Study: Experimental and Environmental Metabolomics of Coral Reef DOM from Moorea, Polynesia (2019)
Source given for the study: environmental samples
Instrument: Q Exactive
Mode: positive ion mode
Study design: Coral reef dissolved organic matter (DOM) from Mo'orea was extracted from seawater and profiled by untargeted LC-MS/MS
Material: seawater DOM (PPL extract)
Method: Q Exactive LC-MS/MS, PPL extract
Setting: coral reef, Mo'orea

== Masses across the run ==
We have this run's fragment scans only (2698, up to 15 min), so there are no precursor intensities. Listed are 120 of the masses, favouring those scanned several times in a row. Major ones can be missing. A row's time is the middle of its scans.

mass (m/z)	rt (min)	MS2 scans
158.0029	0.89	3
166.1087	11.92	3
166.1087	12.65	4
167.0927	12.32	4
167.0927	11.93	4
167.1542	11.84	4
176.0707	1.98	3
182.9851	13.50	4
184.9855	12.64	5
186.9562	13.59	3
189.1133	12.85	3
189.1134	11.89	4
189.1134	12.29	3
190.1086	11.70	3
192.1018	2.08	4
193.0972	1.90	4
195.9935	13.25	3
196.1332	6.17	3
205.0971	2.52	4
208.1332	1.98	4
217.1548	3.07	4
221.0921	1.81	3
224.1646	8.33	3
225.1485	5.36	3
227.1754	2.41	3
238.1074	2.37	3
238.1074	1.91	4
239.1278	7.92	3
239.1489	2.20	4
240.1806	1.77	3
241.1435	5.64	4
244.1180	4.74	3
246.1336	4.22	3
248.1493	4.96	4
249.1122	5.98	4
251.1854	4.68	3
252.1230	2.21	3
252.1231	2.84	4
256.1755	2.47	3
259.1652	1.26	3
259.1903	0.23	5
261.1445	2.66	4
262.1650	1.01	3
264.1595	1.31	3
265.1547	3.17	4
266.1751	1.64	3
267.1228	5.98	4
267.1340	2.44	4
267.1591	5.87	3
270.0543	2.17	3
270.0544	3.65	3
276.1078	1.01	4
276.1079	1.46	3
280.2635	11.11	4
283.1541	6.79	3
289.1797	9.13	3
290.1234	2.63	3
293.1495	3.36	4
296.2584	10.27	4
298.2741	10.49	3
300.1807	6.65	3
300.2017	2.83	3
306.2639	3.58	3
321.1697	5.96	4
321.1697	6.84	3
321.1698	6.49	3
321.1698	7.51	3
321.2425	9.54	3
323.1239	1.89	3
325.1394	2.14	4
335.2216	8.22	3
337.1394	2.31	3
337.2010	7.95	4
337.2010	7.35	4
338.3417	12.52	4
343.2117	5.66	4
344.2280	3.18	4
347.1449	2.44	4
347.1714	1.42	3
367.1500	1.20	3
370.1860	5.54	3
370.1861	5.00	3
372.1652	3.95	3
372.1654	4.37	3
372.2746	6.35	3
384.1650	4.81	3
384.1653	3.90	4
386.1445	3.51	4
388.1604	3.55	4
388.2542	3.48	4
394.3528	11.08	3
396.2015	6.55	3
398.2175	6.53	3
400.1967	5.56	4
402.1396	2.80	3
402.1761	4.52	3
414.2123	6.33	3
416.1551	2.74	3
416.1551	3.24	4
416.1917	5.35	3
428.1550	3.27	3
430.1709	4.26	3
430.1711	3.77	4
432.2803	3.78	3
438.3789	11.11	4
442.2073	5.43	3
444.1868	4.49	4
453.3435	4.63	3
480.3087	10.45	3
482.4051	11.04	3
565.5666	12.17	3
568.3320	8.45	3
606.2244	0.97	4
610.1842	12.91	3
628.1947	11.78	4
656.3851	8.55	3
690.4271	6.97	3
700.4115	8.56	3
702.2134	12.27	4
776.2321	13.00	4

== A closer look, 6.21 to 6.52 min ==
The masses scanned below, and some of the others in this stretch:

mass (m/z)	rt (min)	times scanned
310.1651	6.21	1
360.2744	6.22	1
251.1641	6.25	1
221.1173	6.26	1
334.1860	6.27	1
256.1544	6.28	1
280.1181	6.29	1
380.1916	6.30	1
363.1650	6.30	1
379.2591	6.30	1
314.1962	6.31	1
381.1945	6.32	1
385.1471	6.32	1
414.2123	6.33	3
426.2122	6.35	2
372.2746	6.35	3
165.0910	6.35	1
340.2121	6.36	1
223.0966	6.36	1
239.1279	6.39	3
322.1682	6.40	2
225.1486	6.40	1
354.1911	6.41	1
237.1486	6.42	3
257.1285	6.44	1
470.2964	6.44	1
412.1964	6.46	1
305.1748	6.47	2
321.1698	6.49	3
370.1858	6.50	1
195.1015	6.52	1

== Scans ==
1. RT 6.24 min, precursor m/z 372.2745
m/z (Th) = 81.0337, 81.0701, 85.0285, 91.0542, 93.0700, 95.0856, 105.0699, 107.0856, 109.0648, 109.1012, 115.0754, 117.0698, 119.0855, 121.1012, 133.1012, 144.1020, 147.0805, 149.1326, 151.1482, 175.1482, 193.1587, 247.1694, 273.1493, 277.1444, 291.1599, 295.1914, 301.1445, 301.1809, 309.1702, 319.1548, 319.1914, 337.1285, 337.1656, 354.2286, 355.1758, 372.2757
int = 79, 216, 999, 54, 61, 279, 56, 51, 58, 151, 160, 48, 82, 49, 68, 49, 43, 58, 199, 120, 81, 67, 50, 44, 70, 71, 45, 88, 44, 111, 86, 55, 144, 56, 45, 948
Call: [M+H]+ of CAR 13:1;O, C20H37NO5 (rule-based lipid annotation).
Peak formulas, by exact mass:
- 81.0337: C5H5O+
- 81.0701: C6H9+
- 85.0285: C4H5O2+
- 91.0542: C7H7+
- 93.0700: C7H9+
- 95.0856: C7H11+
- 105.0699: C8H9+
- 107.0856: C8H11+
- 109.0648: C7H9O+
- 109.1012: C8H13+
- 115.0754: C6H11O2+
- 117.0698: C9H9+
- 119.0855: C9H11+
- 133.1012: C10H13+
- 144.1020: C7H14NO2+
- 147.0805: C10H11O+
- 149.1326: C11H17+
- 151.1482: C11H19+
- 175.1482: C13H19+
- 193.1587: C13H21O+
- 295.1914: C17H27O4+
- 372.2757: precursor

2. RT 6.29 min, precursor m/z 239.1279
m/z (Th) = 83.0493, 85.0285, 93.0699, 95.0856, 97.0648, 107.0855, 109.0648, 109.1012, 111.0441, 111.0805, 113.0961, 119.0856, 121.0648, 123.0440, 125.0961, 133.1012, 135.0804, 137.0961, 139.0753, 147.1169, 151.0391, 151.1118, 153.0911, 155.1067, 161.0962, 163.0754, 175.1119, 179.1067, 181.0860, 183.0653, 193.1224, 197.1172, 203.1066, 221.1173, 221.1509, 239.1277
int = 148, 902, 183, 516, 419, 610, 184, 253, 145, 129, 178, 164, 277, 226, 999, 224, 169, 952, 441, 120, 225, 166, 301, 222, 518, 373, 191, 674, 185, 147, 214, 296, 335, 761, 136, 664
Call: Ion formula C13H19O4+; adduct and structure open.
Peak formulas, by exact mass:
- 83.0493: C5H7O+
- 85.0285: C4H5O2+
- 93.0699: C7H9+
- 95.0856: C7H11+
- 97.0648: C6H9O+
- 107.0855: C8H11+
- 109.0648: C7H9O+
- 109.1012: C8H13+
- 111.0441: C6H7O2+
- 111.0805: C7H11O+
- 113.0961: C7H13O+
- 119.0856: C9H11+
- 121.0648: C8H9O+
- 123.0440: C7H7O2+
- 125.0961: C8H13O+
- 133.1012: C10H13+
- 135.0804: C9H11O+
- 137.0961: C9H13O+
- 139.0753: C8H11O2+
- 147.1169: C11H15+ (loss of C2H4O4)
- 151.0391: C8H7O3+ (loss of C5H12O)
- 151.1118: C10H15O+ (loss of C3H4O3)
- 153.0911: C9H13O2+ (loss of C4H6O2)
- 155.1067: C9H15O2+ (loss of C4H4O2)
- 161.0962: C11H13O+ (loss of C2H6O3)
- 163.0754: C10H11O2+ (loss of C3H8O2)
- 175.1119: C12H15O+ (loss of CH2O2 + H2O)
- 179.1067: C11H15O2+ (loss of C2H4O2)
- 181.0860: C10H13O3+ (loss of C3H6O)
- 183.0653: C9H11O4+ (loss of C4H8)
- 193.1224: C12H17O2+ (loss of CH2O2)
- 197.1172: C11H17O3+ (loss of C2H2O)
- 203.1066: C13H15O2+ (loss of 2 H2O)
- 221.1173: C13H17O3+ (loss of H2O)
- 239.1277: precursor

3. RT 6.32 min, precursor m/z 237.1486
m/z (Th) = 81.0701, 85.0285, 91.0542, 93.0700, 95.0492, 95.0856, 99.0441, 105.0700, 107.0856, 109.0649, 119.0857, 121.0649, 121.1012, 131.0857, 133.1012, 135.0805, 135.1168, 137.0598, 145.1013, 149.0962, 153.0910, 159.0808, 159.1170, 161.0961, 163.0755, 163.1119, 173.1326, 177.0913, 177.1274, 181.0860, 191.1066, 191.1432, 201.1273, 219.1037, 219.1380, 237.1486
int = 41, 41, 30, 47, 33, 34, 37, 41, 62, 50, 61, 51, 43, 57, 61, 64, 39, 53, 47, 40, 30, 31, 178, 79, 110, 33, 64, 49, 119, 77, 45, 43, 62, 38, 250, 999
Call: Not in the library, but it fragments like parthenolide (C=C1C(=O)OC2C1CCC(C)=CCCC1(C)OC21) offset by -12.0000 = -C. (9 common, 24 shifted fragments) Formula C14H20O3, [M+H]+. Treat the relationship as a lead only.
Peak formulas, by exact mass:
- 81.0701: C6H9+
- 91.0542: C7H7+
- 93.0700: C7H9+
- 95.0856: C7H11+
- 105.0700: C8H9+
- 107.0856: C8H11+
- 109.0649: C7H9O+
- 119.0857: C9H11+
- 121.0649: C8H9O+
- 131.0857: C10H11+
- 133.1012: C10H13+
- 135.0805: C9H11O+
- 135.1168: C10H15+
- 137.0598: C8H9O2+
- 145.1013: C11H13+ (loss of C3H8O3)
- 149.0962: C10H13O+ (loss of C4H8O2)
- 159.0808: C11H11O+
- 159.1170: C12H15+ (loss of C2H6O3)
- 161.0961: C11H13O+ (loss of C3H8O2)
- 163.0755: C10H11O2+ (loss of C4H10O)
- 163.1119: C11H15O+ (loss of C3H6O2)
- 173.1326: C13H17+ (loss of CH2O2 + H2O)
- 177.0913: C11H13O2+ (loss of C3H8O)
- 177.1274: C12H17O+ (loss of C2H4O2)
- 191.1066: C12H15O2+ (loss of C2H6O)
- 191.1432: C13H19O+ (loss of CH2O2)
- 201.1273: C14H17O+ (loss of 2 H2O)
- 219.1380: C14H19O2+ (loss of H2O)
- 237.1486: precursor

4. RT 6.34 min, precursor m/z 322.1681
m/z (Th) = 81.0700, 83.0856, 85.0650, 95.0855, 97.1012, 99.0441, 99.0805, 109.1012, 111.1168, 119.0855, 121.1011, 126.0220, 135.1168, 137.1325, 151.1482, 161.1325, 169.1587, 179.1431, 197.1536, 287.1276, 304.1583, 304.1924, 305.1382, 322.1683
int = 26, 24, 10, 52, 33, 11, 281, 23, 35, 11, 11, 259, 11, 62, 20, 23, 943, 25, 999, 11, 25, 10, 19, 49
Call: Likely formula C14H27NO5S ([M+H]+, ion C14H28NO5S+). Class: Fatty Acyls.
Peak formulas, by exact mass:
- 95.0855: C7H11+
- 99.0805: C6H11O+
- 126.0220: C2H8NO3S+
- 137.1325: C10H17+
- 169.1587: C11H21O+
- 197.1536: C12H21O2+
- 322.1683: precursor
Chance of each structure for C14H27NO5S [M+H]+:
- CCCCCC(=O)CCCCCC(=O)NCCS(=O)(=O)O (in silico): 6%
- CCCCCCCC(=O)CCCC(=O)NCCS(=O)(=O)O (in silico): 6%
- CCCCCCCCC(=O)CCC(=O)NCCS(=O)(=O)O (in silico): 4%
- something else: 84%

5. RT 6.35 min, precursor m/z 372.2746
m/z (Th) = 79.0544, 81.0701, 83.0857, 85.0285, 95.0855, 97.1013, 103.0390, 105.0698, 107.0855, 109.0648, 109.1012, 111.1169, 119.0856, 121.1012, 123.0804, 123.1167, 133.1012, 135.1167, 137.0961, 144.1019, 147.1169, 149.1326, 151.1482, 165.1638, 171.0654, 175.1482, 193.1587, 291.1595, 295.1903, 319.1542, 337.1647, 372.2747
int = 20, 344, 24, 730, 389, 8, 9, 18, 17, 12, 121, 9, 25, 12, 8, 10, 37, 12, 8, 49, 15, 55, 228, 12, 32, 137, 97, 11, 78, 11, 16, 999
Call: Lipid: CAR 13:1;O (C20H37NO5, [M+H]+).
Peak formulas, by exact mass:
- 81.0701: C6H9+
- 85.0285: C4H5O2+
- 95.0855: C7H11+
- 109.1012: C8H13+
- 133.1012: C10H13+
- 144.1019: C7H14NO2+
- 149.1326: C11H17+
- 151.1482: C11H19+
- 171.0654: C8H11O4+
- 175.1482: C13H19+
- 193.1587: C13H21O+
- 295.1903: C17H27O4+
- 372.2747: precursor

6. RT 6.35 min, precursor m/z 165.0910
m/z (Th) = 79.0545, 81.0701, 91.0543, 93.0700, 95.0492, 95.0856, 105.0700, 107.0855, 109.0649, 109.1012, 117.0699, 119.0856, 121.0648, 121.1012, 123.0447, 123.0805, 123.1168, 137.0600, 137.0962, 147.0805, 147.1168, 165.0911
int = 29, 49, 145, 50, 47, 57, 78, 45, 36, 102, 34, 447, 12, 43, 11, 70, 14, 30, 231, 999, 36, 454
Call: Ion formula C10H13O2+; adduct and structure open.
Peak formulas, by exact mass:
- 81.0701: C6H9+ (loss of C4H4O2)
- 91.0543: C7H7+ (loss of C3H6O2)
- 93.0700: C7H9+ (loss of C3H4O2)
- 95.0492: C6H7O+ (loss of C4H6O)
- 95.0856: C7H11+ (loss of C3H2O2)
- 105.0700: C8H9+ (loss of C2H4O2)
- 107.0855: C8H11+ (loss of C2H2O2)
- 109.1012: C8H13+ (loss of C2O2)
- 119.0856: C9H11+ (loss of CH2O2)
- 123.0805: C8H11O+ (loss of C2H2O)
- 137.0962: C9H13O+ (loss of CO)
- 147.0805: C10H11O+ (loss of H2O)
- 165.0911: precursor

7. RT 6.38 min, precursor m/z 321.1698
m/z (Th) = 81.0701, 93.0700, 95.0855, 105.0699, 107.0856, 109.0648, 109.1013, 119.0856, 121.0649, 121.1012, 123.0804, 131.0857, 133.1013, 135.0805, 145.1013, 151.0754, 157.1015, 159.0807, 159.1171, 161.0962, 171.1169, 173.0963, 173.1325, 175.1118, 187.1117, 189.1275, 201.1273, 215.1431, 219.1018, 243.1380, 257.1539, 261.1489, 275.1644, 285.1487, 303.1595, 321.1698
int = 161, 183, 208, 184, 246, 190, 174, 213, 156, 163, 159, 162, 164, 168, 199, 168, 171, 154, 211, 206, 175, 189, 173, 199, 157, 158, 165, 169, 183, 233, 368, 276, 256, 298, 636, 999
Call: Ion formula C18H25O5+; adduct and structure open.
Peak formulas, by exact mass:
- 81.0701: C6H9+
- 93.0700: C7H9+
- 95.0855: C7H11+
- 105.0699: C8H9+
- 107.0856: C8H11+
- 109.0648: C7H9O+
- 109.1013: C8H13+
- 119.0856: C9H11+
- 121.0649: C8H9O+
- 123.0804: C8H11O+
- 131.0857: C10H11+
- 133.1013: C10H13+
- 135.0805: C9H11O+
- 145.1013: C11H13+
- 151.0754: C9H11O2+
- 157.1015: C12H13+
- 159.0807: C11H11O+
- 159.1171: C12H15+
- 161.0962: C11H13O+
- 171.1169: C13H15+
- 173.0963: C12H13O+
- 173.1325: C13H17+
- 175.1118: C12H15O+
- 187.1117: C13H15O+
- 189.1275: C13H17O+
- 201.1273: C14H17O+
- 215.1431: C15H19O+
- 219.1018: C13H15O3+
- 243.1380: C16H19O2+ (loss of C2H6O3)
- 257.1539: C17H21O2+ (loss of CH2O2 + H2O)
- 261.1489: C16H21O3+ (loss of C2H4O2)
- 275.1644: C17H23O3+ (loss of CH2O2)
- 285.1487: C18H21O3+ (loss of 2 H2O)
- 303.1595: C18H23O4+ (loss of H2O)
- 321.1698: precursor

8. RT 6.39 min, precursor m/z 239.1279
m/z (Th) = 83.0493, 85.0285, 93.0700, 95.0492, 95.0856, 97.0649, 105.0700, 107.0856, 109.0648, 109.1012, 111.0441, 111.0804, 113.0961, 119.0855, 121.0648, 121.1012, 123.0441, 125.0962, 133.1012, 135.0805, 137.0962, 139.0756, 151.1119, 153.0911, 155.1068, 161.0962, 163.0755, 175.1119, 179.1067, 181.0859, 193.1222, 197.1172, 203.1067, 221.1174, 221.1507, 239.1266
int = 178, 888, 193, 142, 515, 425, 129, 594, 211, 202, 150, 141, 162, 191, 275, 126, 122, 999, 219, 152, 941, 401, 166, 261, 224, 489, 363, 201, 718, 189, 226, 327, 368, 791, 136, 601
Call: Likely formula C13H18O4 ([M+H]+, ion C13H19O4+).
Peak formulas, by exact mass:
- 83.0493: C5H7O+
- 85.0285: C4H5O2+
- 93.0700: C7H9+
- 95.0492: C6H7O+
- 95.0856: C7H11+
- 97.0649: C6H9O+
- 105.0700: C8H9+
- 107.0856: C8H11+
- 109.0648: C7H9O+
- 109.1012: C8H13+
- 111.0441: C6H7O2+
- 111.0804: C7H11O+
- 113.0961: C7H13O+
- 119.0855: C9H11+
- 121.0648: C8H9O+
- 123.0441: C7H7O2+
- 125.0962: C8H13O+
- 133.1012: C10H13+
- 135.0805: C9H11O+
- 137.0962: C9H13O+
- 139.0756: C8H11O2+
- 151.1119: C10H15O+ (loss of C3H4O3)
- 153.0911: C9H13O2+ (loss of C4H6O2)
- 155.1068: C9H15O2+ (loss of C4H4O2)
- 161.0962: C11H13O+ (loss of C2H6O3)
- 163.0755: C10H11O2+ (loss of C3H8O2)
- 175.1119: C12H15O+ (loss of CH2O2 + H2O)
- 179.1067: C11H15O2+ (loss of C2H4O2)
- 181.0859: C10H13O3+ (loss of C3H6O)
- 193.1222: C12H17O2+ (loss of CH2O2)
- 197.1172: C11H17O3+ (loss of C2H2O)
- 203.1067: C13H15O2+ (loss of 2 H2O)
- 221.1174: C13H17O3+ (loss of H2O)
- 239.1266: precursor

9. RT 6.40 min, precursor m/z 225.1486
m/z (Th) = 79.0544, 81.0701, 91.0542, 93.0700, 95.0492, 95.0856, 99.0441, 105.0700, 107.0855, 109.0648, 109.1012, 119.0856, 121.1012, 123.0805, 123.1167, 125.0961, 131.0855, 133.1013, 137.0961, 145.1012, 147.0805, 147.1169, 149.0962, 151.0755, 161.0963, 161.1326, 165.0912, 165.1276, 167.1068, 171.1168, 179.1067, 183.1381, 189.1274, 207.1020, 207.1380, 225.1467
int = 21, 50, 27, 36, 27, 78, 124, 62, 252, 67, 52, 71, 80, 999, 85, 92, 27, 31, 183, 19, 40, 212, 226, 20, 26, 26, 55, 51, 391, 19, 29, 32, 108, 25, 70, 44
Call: Ion formula C13H21O3+; adduct and structure open.
Peak formulas, by exact mass:
- 81.0701: C6H9+
- 95.0856: C7H11+
- 99.0441: C5H7O2+
- 105.0700: C8H9+
- 107.0855: C8H11+
- 109.0648: C7H9O+
- 109.1012: C8H13+
- 119.0856: C9H11+
- 123.0805: C8H11O+
- 123.1167: C9H15+
- 125.0961: C8H13O+
- 137.0961: C9H13O+ (loss of C4H8O2)
- 147.1169: C11H15+ (loss of C2H6O3)
- 149.0962: C10H13O+ (loss of C3H8O2)
- 165.0912: C10H13O2+ (loss of C3H8O)
- 165.1276: C11H17O+ (loss of C2H4O2)
- 167.1068: C10H15O2+ (loss of C3H6O)
- 189.1274: C13H17O+ (loss of 2 H2O)
- 207.1380: C13H19O2+ (loss of H2O)
- 225.1467: precursor

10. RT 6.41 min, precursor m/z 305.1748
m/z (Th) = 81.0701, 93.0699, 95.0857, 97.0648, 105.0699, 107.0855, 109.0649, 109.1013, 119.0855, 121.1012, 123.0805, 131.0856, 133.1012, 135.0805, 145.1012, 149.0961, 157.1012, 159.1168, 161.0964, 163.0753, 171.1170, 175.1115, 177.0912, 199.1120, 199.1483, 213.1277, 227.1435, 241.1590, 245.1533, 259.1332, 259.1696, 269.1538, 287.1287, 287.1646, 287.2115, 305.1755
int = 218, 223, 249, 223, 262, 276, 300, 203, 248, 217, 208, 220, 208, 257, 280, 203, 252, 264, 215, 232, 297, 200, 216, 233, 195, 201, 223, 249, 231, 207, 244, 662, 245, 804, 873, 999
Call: Ion formula C18H25O4+; adduct and structure open.
Peak formulas, by exact mass:
- 81.0701: C6H9+
- 93.0699: C7H9+
- 95.0857: C7H11+
- 97.0648: C6H9O+
- 105.0699: C8H9+
- 107.0855: C8H11+
- 109.0649: C7H9O+
- 109.1013: C8H13+
- 119.0855: C9H11+
- 123.0805: C8H11O+
- 131.0856: C10H11+
- 133.1012: C10H13+
- 135.0805: C9H11O+
- 145.1012: C11H13+
- 149.0961: C10H13O+
- 157.1012: C12H13+
- 159.1168: C12H15+
- 161.0964: C11H13O+
- 163.0753: C10H11O2+
- 171.1170: C13H15+
- 175.1115: C12H15O+
- 177.0912: C11H13O2+
- 199.1120: C14H15O+
- 199.1483: C15H19+
- 213.1277: C15H17O+ (loss of C3H8O3)
- 227.1435: C16H19O+ (loss of C2H6O3)
- 241.1590: C17H21O+ (loss of CH2O2 + H2O)
- 245.1533: C16H21O2+ (loss of C2H4O2)
- 259.1332: C16H19O3+ (loss of C2H6O)
- 259.1696: C17H23O2+ (loss of CH2O2)
- 269.1538: C18H21O2+ (loss of 2 H2O)
- 287.1646: C18H23O3+ (loss of H2O)
- 305.1755: precursor
Chance of each structure for C18H24O4 [M+H]+:
- C=C1CCC(C2CC(=O)OC2=O)C(=O)CCC2C1CC2(C)C: 7%
- CC1CCC2C3=C1C(=O)OC3(O)C1(C)CC(=O)CC1CC2C: 4%
- something else: 89%

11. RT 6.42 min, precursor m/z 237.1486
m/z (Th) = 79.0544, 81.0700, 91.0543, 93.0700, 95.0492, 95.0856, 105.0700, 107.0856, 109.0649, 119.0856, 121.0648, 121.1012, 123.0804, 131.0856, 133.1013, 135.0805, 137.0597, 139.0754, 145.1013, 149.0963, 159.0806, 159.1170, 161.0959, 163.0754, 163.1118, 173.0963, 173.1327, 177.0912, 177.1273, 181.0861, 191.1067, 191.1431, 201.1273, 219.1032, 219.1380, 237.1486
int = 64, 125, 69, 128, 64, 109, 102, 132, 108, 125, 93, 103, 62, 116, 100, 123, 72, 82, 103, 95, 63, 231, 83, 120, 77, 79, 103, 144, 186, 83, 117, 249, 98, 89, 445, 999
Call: Level 3: related to the [M+H]+ ion of parthenolide, C=C1C(=O)OC2C1CCC(C)=CCCC1(C)OC21, with -C (-12.0000 Da). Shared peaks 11, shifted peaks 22. That gives C14H20O3 ([M+H]+). The link is tentative.
Peak formulas, by exact mass:
- 79.0544: C6H7+
- 81.0700: C6H9+
- 91.0543: C7H7+
- 93.0700: C7H9+
- 95.0856: C7H11+
- 105.0700: C8H9+
- 107.0856: C8H11+
- 109.0649: C7H9O+
- 119.0856: C9H11+
- 121.0648: C8H9O+
- 123.0804: C8H11O+
- 131.0856: C10H11+
- 133.1013: C10H13+
- 135.0805: C9H11O+
- 137.0597: C8H9O2+
- 139.0754: C8H11O2+ (loss of C6H10O)
- 145.1013: C11H13+ (loss of C3H8O3)
- 149.0963: C10H13O+ (loss of C4H8O2)
- 159.0806: C11H11O+
- 159.1170: C12H15+ (loss of C2H6O3)
- 161.0959: C11H13O+ (loss of C3H8O2)
- 163.0754: C10H11O2+ (loss of C4H10O)
- 163.1118: C11H15O+ (loss of C3H6O2)
- 173.0963: C12H13O+
- 173.1327: C13H17+ (loss of CH2O2 + H2O)
- 177.0912: C11H13O2+ (loss of C3H8O)
- 177.1273: C12H17O+ (loss of C2H4O2)
- 191.1067: C12H15O2+ (loss of C2H6O)
- 191.1431: C13H19O+ (loss of CH2O2)
- 201.1273: C14H17O+ (loss of 2 H2O)
- 219.1380: C14H19O2+ (loss of H2O)
- 237.1486: precursor

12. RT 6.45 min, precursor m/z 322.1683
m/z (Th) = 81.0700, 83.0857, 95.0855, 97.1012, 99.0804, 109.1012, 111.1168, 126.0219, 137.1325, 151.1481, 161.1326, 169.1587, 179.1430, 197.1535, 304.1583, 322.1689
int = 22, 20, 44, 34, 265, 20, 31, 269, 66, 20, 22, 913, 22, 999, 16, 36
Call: Likely formula C14H27NO5S ([M+H]+, ion C14H28NO5S+). Class: Fatty Acyls.
Peak formulas, by exact mass:
- 95.0855: C7H11+
- 99.0804: C6H11O+
- 126.0219: C2H8NO3S+
- 137.1325: C10H17+
- 169.1587: C11H21O+
- 197.1535: C12H21O2+
- 322.1689: precursor
Chance of each structure for C14H27NO5S [M+H]+:
- CCCCCC(=O)CCCCCC(=O)NCCS(=O)(=O)O (in silico): 6%
- CCCCCCCC(=O)CCCC(=O)NCCS(=O)(=O)O (in silico): 6%
- CCCCCCCCC(=O)CCC(=O)NCCS(=O)(=O)O (in silico): 4%
- something else: 84%

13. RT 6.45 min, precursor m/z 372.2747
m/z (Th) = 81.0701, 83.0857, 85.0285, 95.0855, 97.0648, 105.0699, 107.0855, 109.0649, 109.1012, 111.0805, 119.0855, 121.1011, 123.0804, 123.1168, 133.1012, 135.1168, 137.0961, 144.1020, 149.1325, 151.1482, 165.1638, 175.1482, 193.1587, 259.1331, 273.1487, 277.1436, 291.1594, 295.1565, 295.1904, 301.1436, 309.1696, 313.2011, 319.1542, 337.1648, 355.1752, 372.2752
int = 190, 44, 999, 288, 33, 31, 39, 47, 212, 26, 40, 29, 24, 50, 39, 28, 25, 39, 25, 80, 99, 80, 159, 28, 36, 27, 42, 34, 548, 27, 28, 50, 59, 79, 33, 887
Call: Lipid: CAR 13:1;O (C20H37NO5, [M+H]+). The places of the oxygens and of any double bond are not determined.
Peak formulas, by exact mass:
- 81.0701: C6H9+
- 83.0857: C6H11+
- 85.0285: C4H5O2+
- 95.0855: C7H11+
- 109.0649: C7H9O+
- 109.1012: C8H13+
- 123.1168: C9H15+
- 151.1482: C11H19+
- 165.1638: C12H21+
- 175.1482: C13H19+
- 193.1587: C13H21O+
- 295.1904: C17H27O4+
- 313.2011: C17H29O5+ (loss of C3H9N)
- 372.2752: precursor

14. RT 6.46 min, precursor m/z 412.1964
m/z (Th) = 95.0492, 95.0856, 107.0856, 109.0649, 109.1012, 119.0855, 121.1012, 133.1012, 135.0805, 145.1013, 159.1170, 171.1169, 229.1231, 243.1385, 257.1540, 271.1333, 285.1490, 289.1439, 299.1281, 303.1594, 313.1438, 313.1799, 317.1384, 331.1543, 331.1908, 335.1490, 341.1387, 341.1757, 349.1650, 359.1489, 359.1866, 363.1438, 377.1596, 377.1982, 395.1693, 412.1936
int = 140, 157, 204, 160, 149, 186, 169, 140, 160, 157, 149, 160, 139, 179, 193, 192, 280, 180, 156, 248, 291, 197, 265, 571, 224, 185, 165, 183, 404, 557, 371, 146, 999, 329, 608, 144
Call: Likely formula C20H26O8 ([M+NH4]+, ion C20H30NO8+).
Peak formulas, by exact mass:
- 95.0492: C6H7O+
- 95.0856: C7H11+
- 107.0856: C8H11+
- 109.0649: C7H9O+
- 109.1012: C8H13+
- 119.0855: C9H11+
- 133.1012: C10H13+
- 135.0805: C9H11O+
- 145.1013: C11H13+
- 159.1170: C12H15+
- 171.1169: C13H15+
- 229.1231: C15H17O2+
- 243.1385: C16H19O2+
- 257.1540: C17H21O2+
- 271.1333: C17H19O3+
- 285.1490: C18H21O3+
- 289.1439: C17H21O4+
- 299.1281: C18H19O4+
- 303.1594: C18H23O4+
- 313.1438: C19H21O4+
- 317.1384: C18H21O5+
- 331.1543: C19H23O5+
- 335.1490: C18H23O6+ (loss of C2H7NO2)
- 341.1387: C20H21O5+
- 349.1650: C19H25O6+ (loss of CH5NO2)
- 359.1489: C20H23O6+ (loss of 2 H2O + NH3)
- 363.1438: C19H23O7+
- 377.1596: C20H25O7+ (loss of H2O + NH3)
- 395.1693: C20H27O8+ (loss of NH3)
- 412.1936: precursor

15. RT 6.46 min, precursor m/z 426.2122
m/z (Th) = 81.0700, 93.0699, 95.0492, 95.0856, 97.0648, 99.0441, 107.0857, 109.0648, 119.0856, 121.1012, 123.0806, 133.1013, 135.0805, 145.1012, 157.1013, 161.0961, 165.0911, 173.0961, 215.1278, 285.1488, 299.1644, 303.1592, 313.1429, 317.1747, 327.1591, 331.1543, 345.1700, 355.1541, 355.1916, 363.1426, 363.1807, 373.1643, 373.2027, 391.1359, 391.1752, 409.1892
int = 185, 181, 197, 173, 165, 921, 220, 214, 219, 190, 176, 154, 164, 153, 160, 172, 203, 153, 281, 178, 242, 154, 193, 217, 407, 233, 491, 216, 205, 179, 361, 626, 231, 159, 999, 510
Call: Likely formula C21H28O8 ([M+NH4]+, ion C21H32NO8+).
Peak formulas, by exact mass:
- 81.0700: C6H9+
- 93.0699: C7H9+
- 95.0492: C6H7O+
- 95.0856: C7H11+
- 97.0648: C6H9O+
- 99.0441: C5H7O2+
- 107.0857: C8H11+
- 109.0648: C7H9O+
- 119.0856: C9H11+
- 123.0806: C8H11O+
- 133.1013: C10H13+
- 135.0805: C9H11O+
- 145.1012: C11H13+
- 157.1013: C12H13+
- 161.0961: C11H13O+
- 165.0911: C10H13O2+
- 173.0961: C12H13O+
- 215.1278: C11H19O4+
- 285.1488: C18H21O3+
- 299.1644: C19H23O3+
- 303.1592: C18H23O4+
- 313.1429: C19H21O4+
- 317.1747: C19H25O4+
- 327.1591: C20H23O4+
- 331.1543: C19H23O5+
- 345.1700: C20H25O5+
- 355.1541: C21H23O5+
- 363.1807: C20H27O6+ (loss of CH5NO2)
- 373.1643: C21H25O6+ (loss of 2 H2O + NH3)
- 391.1752: C21H27O7+ (loss of H2O + NH3)

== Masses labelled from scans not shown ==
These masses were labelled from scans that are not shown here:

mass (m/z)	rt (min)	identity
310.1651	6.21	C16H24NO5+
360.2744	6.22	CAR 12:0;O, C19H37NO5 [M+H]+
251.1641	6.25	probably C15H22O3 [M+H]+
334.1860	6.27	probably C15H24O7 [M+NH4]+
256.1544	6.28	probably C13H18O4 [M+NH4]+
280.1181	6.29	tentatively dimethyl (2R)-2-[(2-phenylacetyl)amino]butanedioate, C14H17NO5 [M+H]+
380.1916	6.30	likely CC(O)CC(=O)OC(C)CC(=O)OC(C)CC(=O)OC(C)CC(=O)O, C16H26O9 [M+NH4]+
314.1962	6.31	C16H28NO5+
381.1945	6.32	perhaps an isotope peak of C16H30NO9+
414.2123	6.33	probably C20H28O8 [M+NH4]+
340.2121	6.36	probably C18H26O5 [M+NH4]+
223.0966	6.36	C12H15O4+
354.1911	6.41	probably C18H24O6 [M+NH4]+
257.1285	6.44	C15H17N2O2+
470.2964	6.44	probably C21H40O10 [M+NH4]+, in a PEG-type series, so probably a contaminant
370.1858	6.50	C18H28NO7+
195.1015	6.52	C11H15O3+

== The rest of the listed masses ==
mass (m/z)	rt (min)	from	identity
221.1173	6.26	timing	probably [M+H-H2O]+ of the molecule that gives 256.1544 (C13H18O4)
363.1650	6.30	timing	probably [M+H]+ of the molecule that gives 380.1916 (C16H26O9)
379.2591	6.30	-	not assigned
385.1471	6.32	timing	probably [M+Na]+ of the molecule that gives 380.1916 (C16H26O9)
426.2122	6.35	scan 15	probably C21H28O8 [M+NH4]+
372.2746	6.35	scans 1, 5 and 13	CAR 13:1;O, C20H37NO5 [M+H]+
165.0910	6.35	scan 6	C10H13O2+
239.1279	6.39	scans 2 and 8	probably C13H18O4 [M+H]+
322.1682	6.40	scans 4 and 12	probably C14H27NO5S [M+H]+
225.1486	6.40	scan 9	C13H21O3+
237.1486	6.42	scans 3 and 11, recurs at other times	probably C14H20O3 [M+H]+ (perhaps background, or a peak's tail)
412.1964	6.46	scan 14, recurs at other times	probably C20H26O8 [M+NH4]+ (perhaps background, or a peak's tail)
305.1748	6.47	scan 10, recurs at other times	C18H25O4+ (perhaps background, or a peak's tail)
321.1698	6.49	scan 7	C18H25O5+

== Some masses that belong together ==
- At 6.28 min, 2 masses probably come from one molecule, C13H18O4: 256.1544 [M+NH4]+ and 221.1173 [M+H-H2O]+.
- At 6.30 min, 3 masses probably come from one molecule, likely CC(O)CC(=O)OC(C)CC(=O)OC(C)CC(=O)OC(C)CC(=O)O (C16H26O9): 380.1916 [M+NH4]+, 363.1650 [M+H]+ and 385.1471 [M+Na]+.